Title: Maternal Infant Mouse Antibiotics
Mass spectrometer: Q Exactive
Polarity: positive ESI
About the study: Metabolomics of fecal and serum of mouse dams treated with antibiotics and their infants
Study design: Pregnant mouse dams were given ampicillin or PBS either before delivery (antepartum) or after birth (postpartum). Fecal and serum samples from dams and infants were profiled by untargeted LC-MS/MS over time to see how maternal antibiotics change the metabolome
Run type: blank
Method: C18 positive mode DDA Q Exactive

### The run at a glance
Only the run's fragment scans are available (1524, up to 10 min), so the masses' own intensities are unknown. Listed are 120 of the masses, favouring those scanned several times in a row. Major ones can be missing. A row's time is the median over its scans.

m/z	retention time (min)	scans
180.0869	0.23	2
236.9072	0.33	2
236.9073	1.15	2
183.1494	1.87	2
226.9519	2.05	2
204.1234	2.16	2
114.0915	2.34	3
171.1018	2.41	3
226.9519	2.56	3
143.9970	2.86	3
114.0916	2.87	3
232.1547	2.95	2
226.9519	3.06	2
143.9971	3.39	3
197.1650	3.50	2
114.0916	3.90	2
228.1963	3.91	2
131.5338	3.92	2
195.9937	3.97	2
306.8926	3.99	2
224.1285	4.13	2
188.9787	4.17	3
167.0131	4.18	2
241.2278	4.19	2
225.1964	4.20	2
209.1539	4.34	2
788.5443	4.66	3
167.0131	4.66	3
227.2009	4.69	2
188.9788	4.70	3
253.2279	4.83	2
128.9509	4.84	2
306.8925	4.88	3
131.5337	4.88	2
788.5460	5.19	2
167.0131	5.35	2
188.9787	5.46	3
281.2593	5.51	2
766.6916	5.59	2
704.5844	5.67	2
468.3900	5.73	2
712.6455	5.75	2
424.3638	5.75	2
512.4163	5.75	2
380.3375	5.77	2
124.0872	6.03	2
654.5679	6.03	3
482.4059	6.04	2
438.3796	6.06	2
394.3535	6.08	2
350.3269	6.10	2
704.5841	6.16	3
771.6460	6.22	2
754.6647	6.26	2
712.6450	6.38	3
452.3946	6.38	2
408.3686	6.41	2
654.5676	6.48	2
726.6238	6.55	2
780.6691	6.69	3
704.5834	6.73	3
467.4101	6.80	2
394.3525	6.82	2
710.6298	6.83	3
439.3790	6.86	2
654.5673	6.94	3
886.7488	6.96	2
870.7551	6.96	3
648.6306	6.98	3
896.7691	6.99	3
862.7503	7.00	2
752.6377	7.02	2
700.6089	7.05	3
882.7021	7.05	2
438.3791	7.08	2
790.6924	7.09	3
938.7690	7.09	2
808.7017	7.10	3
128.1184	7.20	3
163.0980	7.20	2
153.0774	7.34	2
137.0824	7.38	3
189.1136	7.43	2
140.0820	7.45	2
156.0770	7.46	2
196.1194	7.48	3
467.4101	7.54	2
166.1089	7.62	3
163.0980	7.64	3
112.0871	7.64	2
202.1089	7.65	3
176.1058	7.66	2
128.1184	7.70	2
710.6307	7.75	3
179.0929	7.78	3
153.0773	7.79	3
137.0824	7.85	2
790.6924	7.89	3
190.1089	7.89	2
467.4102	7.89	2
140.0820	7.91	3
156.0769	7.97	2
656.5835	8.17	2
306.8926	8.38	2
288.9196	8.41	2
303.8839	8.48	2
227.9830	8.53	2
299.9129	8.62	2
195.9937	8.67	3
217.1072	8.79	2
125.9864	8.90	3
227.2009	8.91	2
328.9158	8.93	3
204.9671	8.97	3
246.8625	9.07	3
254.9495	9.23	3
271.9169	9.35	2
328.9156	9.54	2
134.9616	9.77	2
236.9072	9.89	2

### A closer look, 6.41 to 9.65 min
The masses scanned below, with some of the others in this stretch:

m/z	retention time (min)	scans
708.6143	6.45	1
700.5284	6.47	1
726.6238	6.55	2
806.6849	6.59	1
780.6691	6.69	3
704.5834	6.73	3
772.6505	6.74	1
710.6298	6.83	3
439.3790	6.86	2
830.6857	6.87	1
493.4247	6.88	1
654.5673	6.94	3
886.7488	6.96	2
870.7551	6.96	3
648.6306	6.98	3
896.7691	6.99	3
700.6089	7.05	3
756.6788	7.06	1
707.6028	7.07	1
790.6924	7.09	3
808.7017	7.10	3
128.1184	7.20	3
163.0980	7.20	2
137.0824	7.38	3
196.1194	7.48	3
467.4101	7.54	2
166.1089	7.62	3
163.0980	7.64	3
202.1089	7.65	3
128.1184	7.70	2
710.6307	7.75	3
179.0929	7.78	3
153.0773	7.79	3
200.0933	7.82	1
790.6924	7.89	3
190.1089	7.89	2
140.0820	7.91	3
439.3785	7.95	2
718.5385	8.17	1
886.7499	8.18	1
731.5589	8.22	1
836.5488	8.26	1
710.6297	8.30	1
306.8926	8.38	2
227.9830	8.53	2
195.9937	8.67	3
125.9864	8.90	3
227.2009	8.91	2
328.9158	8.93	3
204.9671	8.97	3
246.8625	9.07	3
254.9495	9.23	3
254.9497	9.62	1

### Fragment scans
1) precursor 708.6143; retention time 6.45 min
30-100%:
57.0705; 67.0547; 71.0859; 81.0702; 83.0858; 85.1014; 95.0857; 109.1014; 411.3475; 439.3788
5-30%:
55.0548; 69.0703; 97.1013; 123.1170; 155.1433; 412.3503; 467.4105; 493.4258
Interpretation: Likely formula C43H78O6 ([M+NH4]+, ion C43H82NO6+). Confidence 0.97. Likely class: Glycerolipids.
Assigned peaks: 493.4258 C31H57O4+; 467.4105 C29H55O4+; 439.3788 C27H51O4+; 411.3475 C25H47O4+; 155.1433 C10H19O+; 123.1170 C9H15+; 109.1014 C8H13+; 97.1013 C7H13+; 95.0857 C7H11+; 85.1014 C6H13+; 83.0858 C6H11+; 81.0702 C6H9+; 71.0859 C5H11+; 69.0703 C5H9+; 67.0547 C5H7+; 57.0705 C4H9+; 55.0548 C4H7+

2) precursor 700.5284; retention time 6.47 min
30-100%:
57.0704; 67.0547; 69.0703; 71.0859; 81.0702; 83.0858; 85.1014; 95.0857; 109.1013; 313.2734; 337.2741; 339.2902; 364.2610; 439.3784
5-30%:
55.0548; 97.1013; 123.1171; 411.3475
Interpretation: The ion is C39H75NO7P+. Confidence 1.00. Likely class: Glycerophospholipids.
Assigned peaks: 439.3784 C27H51O4+; 411.3475 C25H47O4+; 364.2610 C18H39NO4P+; 339.2902 C21H39O3+; 337.2741 C21H37O3+; 313.2734 C19H37O3+; 123.1171 C9H15+; 109.1013 C8H13+; 97.1013 C7H13+; 95.0857 C7H11+; 85.1014 C6H13+; 83.0858 C6H11+; 81.0702 C6H9+; 71.0859 C5H11+; 69.0703 C5H9+; 67.0547 C5H7+; 57.0704 C4H9+; 55.0548 C4H7+

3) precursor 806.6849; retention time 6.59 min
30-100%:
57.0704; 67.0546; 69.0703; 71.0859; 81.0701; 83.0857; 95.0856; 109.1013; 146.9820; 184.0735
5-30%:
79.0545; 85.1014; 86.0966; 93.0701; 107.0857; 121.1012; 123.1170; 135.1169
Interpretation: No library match. No formula scored well. By mass alone: 135.1169 C10H15+, 123.1170 C9H15+, 121.1012 C9H13+, 109.1013 C8H13+, 107.0857 C8H11+, 95.0856 C7H11+, 93.0701 C7H9+, 86.0966 C5H12N+, 85.1014 C6H13+, 83.0857 C6H11+, 81.0701 C6H9+, 79.0545 C6H7+, 71.0859 C5H11+, 69.0703 C5H9+, 67.0546 C5H7+, 57.0704 C4H9+.

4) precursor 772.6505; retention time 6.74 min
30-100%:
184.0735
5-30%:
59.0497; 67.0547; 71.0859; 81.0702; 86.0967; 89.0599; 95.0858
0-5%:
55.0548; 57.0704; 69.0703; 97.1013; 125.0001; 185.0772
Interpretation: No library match. No formula scored well. By mass alone: 95.0858 C7H11+, 89.0599 C4H9O2+, 86.0967 C5H12N+, 81.0702 C6H9+, 71.0859 C5H11+, 67.0547 C5H7+, 59.0497 C3H7O+.

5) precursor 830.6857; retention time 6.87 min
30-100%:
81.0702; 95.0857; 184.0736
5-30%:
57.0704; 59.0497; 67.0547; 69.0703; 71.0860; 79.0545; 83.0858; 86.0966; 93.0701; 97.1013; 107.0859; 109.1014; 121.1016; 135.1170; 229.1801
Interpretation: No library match. No formula scored well. By mass alone: 135.1170 C10H15+, 121.1016 C9H13+, 109.1014 C8H13+, 107.0859 C8H11+, 97.1013 C7H13+, 95.0857 C7H11+, 93.0701 C7H9+, 86.0966 C5H12N+, 83.0858 C6H11+, 81.0702 C6H9+, 79.0545 C6H7+, 71.0860 C5H11+, 69.0703 C5H9+, 67.0547 C5H7+, 59.0497 C3H7O+, 57.0704 C4H9+.

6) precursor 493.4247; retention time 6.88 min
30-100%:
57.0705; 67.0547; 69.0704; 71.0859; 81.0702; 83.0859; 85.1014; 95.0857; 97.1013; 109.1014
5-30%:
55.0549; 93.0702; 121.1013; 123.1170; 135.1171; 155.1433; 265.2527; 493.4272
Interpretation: Best ion formula, uncertain: C31H57O4+.
Assigned peaks: 493.4272 precursor; 265.2527 C18H33O+; 155.1433 C10H19O+; 135.1171 C10H15+; 123.1170 C9H15+; 121.1013 C9H13+; 109.1014 C8H13+; 97.1013 C7H13+; 95.0857 C7H11+; 93.0702 C7H9+; 85.1014 C6H13+; 83.0859 C6H11+; 81.0702 C6H9+; 71.0859 C5H11+; 69.0704 C5H9+; 67.0547 C5H7+; 57.0705 C4H9+; 55.0549 C4H7+

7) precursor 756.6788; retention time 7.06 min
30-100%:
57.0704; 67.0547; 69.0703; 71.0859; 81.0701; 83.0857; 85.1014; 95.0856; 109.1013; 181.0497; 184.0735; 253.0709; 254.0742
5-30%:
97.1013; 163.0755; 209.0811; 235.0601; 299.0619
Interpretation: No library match. No formula scored well. By mass alone: 109.1013 C8H13+, 97.1013 C7H13+, 95.0856 C7H11+, 85.1014 C6H13+, 83.0857 C6H11+, 81.0701 C6H9+, 71.0859 C5H11+, 69.0703 C5H9+, 67.0547 C5H7+, 57.0704 C4H9+.

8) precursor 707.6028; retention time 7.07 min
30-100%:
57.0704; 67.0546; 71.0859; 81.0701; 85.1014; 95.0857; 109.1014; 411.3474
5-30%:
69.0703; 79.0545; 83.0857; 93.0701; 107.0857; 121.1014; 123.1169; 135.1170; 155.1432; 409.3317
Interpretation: Best ion formula, uncertain: C43H80NO6+.

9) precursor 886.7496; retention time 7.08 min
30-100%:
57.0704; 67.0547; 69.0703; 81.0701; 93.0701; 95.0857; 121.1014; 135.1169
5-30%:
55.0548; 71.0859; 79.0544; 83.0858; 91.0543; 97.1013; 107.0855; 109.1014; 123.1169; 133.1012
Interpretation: The ion is C53H101NNaO7+. This ion alone may not settle the call. Confidence 0.95.
Assigned peaks: 135.1169 C10H15+; 133.1012 C10H13+; 123.1169 C9H15+; 121.1014 C9H13+; 109.1014 C8H13+; 107.0855 C8H11+; 97.1013 C7H13+; 95.0857 C7H11+; 93.0701 C7H9+; 91.0543 C7H7+; 83.0858 C6H11+; 81.0701 C6H9+; 79.0544 C6H7+; 71.0859 C5H11+; 69.0703 C5H9+; 67.0547 C5H7+; 57.0704 C4H9+; 55.0548 C4H7+

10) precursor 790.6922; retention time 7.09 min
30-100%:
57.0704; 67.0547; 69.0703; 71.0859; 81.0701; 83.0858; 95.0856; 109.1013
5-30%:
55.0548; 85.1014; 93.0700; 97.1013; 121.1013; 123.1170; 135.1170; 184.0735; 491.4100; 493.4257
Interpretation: Lipid: TG 46:3 (C49H88O6, [M+NH4]+). Sum composition; the individual chains are not resolved.
Assigned peaks: 493.4257 C31H57O4+; 491.4100 C31H55O4+; 135.1170 C10H15+; 123.1170 C9H15+; 121.1013 C9H13+; 109.1013 C8H13+; 97.1013 C7H13+; 95.0856 C7H11+; 93.0700 C7H9+; 85.1014 C6H13+; 83.0858 C6H11+; 81.0701 C6H9+; 71.0859 C5H11+; 69.0703 C5H9+; 67.0547 C5H7+; 57.0704 C4H9+; 55.0548 C4H7+

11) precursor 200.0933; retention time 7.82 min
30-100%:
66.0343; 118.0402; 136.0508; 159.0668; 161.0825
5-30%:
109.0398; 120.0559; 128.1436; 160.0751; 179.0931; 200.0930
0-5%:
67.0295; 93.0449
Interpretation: The ion is C10H10N5+. This ion alone may not settle the call. Confidence 0.92.
Assigned peaks: 200.0930 precursor; 161.0825 C8H9N4+ (C2HN lost); 160.0751 C8H8N4+•; 159.0668 C8H7N4+ (C2H3N lost); 120.0559 C6H6N3+ (C4H4N2 lost); 118.0402 C6H4N3+ (C4H6N2 lost); 93.0449 C5H5N2+; 67.0295 C3H3N2+; 66.0343 C4H4N+

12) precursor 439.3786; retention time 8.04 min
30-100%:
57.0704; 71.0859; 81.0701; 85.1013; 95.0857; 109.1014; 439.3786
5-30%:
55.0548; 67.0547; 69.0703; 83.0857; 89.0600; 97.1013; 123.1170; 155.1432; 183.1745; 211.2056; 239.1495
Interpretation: The ion is C27H51O4+. Confidence 0.98. Likely class: Glycerolipids. May be an in-source fragment.
Assigned peaks: 439.3786 precursor; 211.2056 C14H27O+; 183.1745 C12H23O+; 155.1432 C10H19O+; 123.1170 C9H15+; 109.1014 C8H13+; 97.1013 C7H13+; 95.0857 C7H11+; 85.1013 C6H13+; 83.0857 C6H11+; 81.0701 C6H9+; 71.0859 C5H11+; 69.0703 C5H9+; 67.0547 C5H7+; 57.0704 C4H9+; 55.0548 C4H7+

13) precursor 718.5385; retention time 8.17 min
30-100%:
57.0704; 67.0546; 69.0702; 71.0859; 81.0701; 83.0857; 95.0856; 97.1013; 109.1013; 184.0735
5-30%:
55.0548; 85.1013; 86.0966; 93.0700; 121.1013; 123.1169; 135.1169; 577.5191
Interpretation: Precursor ion composition C39H77NO8P+; no structure assigned.
Assigned peaks: 577.5191 C37H69O4+; 184.0735 C5H15NO4P+; 135.1169 C10H15+; 123.1169 C9H15+; 121.1013 C9H13+; 109.1013 C8H13+; 97.1013 C7H13+; 95.0856 C7H11+; 93.0700 C7H9+; 86.0966 C5H12N+; 85.1013 C6H13+; 83.0857 C6H11+; 81.0701 C6H9+; 71.0859 C5H11+; 69.0702 C5H9+; 67.0546 C5H7+; 57.0704 C4H9+; 55.0548 C4H7+

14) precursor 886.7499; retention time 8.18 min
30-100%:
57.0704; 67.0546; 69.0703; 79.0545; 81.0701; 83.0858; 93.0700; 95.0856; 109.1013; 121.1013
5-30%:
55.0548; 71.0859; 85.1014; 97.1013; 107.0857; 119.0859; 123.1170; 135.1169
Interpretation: Likely formula C55H96O7 ([M+NH4]+, ion C55H100NO7+). Confidence 0.94. Likely class: Glycerolipids.
Assigned peaks: 135.1169 C10H15+; 123.1170 C9H15+; 121.1013 C9H13+; 119.0859 C9H11+; 109.1013 C8H13+; 107.0857 C8H11+; 97.1013 C7H13+; 95.0856 C7H11+; 93.0700 C7H9+; 85.1014 C6H13+; 83.0858 C6H11+; 81.0701 C6H9+; 79.0545 C6H7+; 71.0859 C5H11+; 69.0703 C5H9+; 67.0546 C5H7+; 57.0704 C4H9+; 55.0548 C4H7+

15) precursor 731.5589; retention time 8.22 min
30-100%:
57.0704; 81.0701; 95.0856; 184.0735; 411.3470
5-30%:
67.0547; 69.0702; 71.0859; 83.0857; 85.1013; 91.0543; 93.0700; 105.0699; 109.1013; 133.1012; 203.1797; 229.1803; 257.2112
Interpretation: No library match. Tentative formulas, best first: C41H80O8P+ 0.77. If right, neutral C41H79O8P, [M+H]+. Under C41H80O8P+: fragments: 411.3470 C25H47O4+, 257.2112 C15H29O3+, 229.1803 C13H25O3+, 203.1797 C15H23+, 133.1012 C10H13+, 109.1013 C8H13+, 105.0699 C8H9+, 95.0856 C7H11+, 93.0700 C7H9+, 91.0543 C7H7+, 85.1013 C6H13+, 83.0857 C6H11+, 81.0701 C6H9+, 71.0859 C5H11+, 69.0702 C5H9+, 67.0547 C5H7+, 57.0704 C4H9+.

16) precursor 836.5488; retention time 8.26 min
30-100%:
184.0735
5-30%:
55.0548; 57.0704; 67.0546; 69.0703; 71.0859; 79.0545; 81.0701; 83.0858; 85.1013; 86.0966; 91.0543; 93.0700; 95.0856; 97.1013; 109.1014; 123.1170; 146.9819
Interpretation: Likely formula C46H78NO10P ([M+H]+, ion C46H79NO10P+). Confidence 0.91. Likely class: Glycerophospholipids.
Assigned peaks: 184.0735 C5H15NO4P+; 123.1170 C9H15+; 109.1014 C8H13+; 97.1013 C7H13+; 95.0856 C7H11+; 93.0700 C7H9+; 91.0543 C7H7+; 86.0966 C5H12N+; 85.1013 C6H13+; 83.0858 C6H11+; 81.0701 C6H9+; 79.0545 C6H7+; 71.0859 C5H11+; 69.0703 C5H9+; 67.0546 C5H7+; 57.0704 C4H9+; 55.0548 C4H7+

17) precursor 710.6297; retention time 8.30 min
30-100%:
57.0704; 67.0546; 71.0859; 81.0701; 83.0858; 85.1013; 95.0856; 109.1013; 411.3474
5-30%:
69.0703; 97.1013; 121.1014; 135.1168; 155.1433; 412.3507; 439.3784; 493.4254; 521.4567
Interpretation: [M+NH4]+ of TG 40:1, C43H80O6 (rule-based lipid annotation). Only the total of carbons and double bonds is known.
Assigned peaks: 521.4567 C33H61O4+; 493.4254 C31H57O4+; 439.3784 C27H51O4+; 411.3474 C25H47O4+; 155.1433 C10H19O+; 135.1168 C10H15+; 121.1014 C9H13+; 109.1013 C8H13+; 97.1013 C7H13+; 95.0856 C7H11+; 85.1013 C6H13+; 83.0858 C6H11+; 81.0701 C6H9+; 71.0859 C5H11+; 69.0703 C5H9+; 67.0546 C5H7+; 57.0704 C4H9+

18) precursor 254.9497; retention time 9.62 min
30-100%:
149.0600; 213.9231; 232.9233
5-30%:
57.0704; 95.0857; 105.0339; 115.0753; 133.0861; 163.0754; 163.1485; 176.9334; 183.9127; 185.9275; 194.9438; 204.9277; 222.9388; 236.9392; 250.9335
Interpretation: Likely inorganic or metal-containing ion. Confidence 0.80.

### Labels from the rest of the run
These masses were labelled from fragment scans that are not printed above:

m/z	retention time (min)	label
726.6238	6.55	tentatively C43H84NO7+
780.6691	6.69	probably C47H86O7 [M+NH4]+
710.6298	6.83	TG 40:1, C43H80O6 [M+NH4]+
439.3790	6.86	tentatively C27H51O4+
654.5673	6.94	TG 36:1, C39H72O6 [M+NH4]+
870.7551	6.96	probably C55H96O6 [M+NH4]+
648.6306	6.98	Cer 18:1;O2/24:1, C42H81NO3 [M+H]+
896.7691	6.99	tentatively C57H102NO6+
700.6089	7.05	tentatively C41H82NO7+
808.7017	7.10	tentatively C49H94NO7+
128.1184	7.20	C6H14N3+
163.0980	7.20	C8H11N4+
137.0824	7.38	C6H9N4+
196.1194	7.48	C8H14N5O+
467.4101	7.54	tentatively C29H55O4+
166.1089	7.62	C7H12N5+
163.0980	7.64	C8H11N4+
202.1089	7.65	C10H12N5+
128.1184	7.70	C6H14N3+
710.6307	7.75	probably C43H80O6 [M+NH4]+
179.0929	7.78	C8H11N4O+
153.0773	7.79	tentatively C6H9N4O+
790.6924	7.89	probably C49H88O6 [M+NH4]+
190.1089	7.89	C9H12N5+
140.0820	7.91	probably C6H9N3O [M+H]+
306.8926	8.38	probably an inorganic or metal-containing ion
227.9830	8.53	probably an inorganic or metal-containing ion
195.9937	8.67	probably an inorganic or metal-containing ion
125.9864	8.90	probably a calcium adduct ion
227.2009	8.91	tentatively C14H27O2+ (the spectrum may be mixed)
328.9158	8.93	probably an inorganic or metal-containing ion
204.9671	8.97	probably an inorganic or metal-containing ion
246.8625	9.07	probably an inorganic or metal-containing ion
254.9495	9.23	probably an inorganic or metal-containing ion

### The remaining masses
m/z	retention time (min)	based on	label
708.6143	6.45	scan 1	probably C43H78O6 [M+NH4]+
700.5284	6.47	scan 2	C39H75NO7P+
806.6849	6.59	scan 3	no label
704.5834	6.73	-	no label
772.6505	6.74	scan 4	no label
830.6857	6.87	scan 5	no label
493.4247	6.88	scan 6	tentatively C31H57O4+
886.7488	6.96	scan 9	probably C53H101NNaO7+
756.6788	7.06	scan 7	no label
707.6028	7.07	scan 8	perhaps an isotope peak of C43H80NO6+
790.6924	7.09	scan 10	TG 46:3, C49H88O6 [M+NH4]+
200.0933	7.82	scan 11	probably C10H10N5+
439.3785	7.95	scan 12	C27H51O4+
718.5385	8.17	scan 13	C39H77NO8P+
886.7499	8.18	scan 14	probably C55H96O7 [M+NH4]+
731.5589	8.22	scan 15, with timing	probably [M+K]+ of the molecule that gives 710.6297 (TG 40:1)
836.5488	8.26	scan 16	probably C46H78NO10P [M+H]+
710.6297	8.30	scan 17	TG 40:1, C43H80O6 [M+NH4]+
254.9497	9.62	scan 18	probably an inorganic or metal-containing ion

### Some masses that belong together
- At 8.30 min, 2 masses probably come from one molecule, TG 40:1 (C43H80O6): 710.6297 [M+NH4]+ and 731.5589 [M+K]+.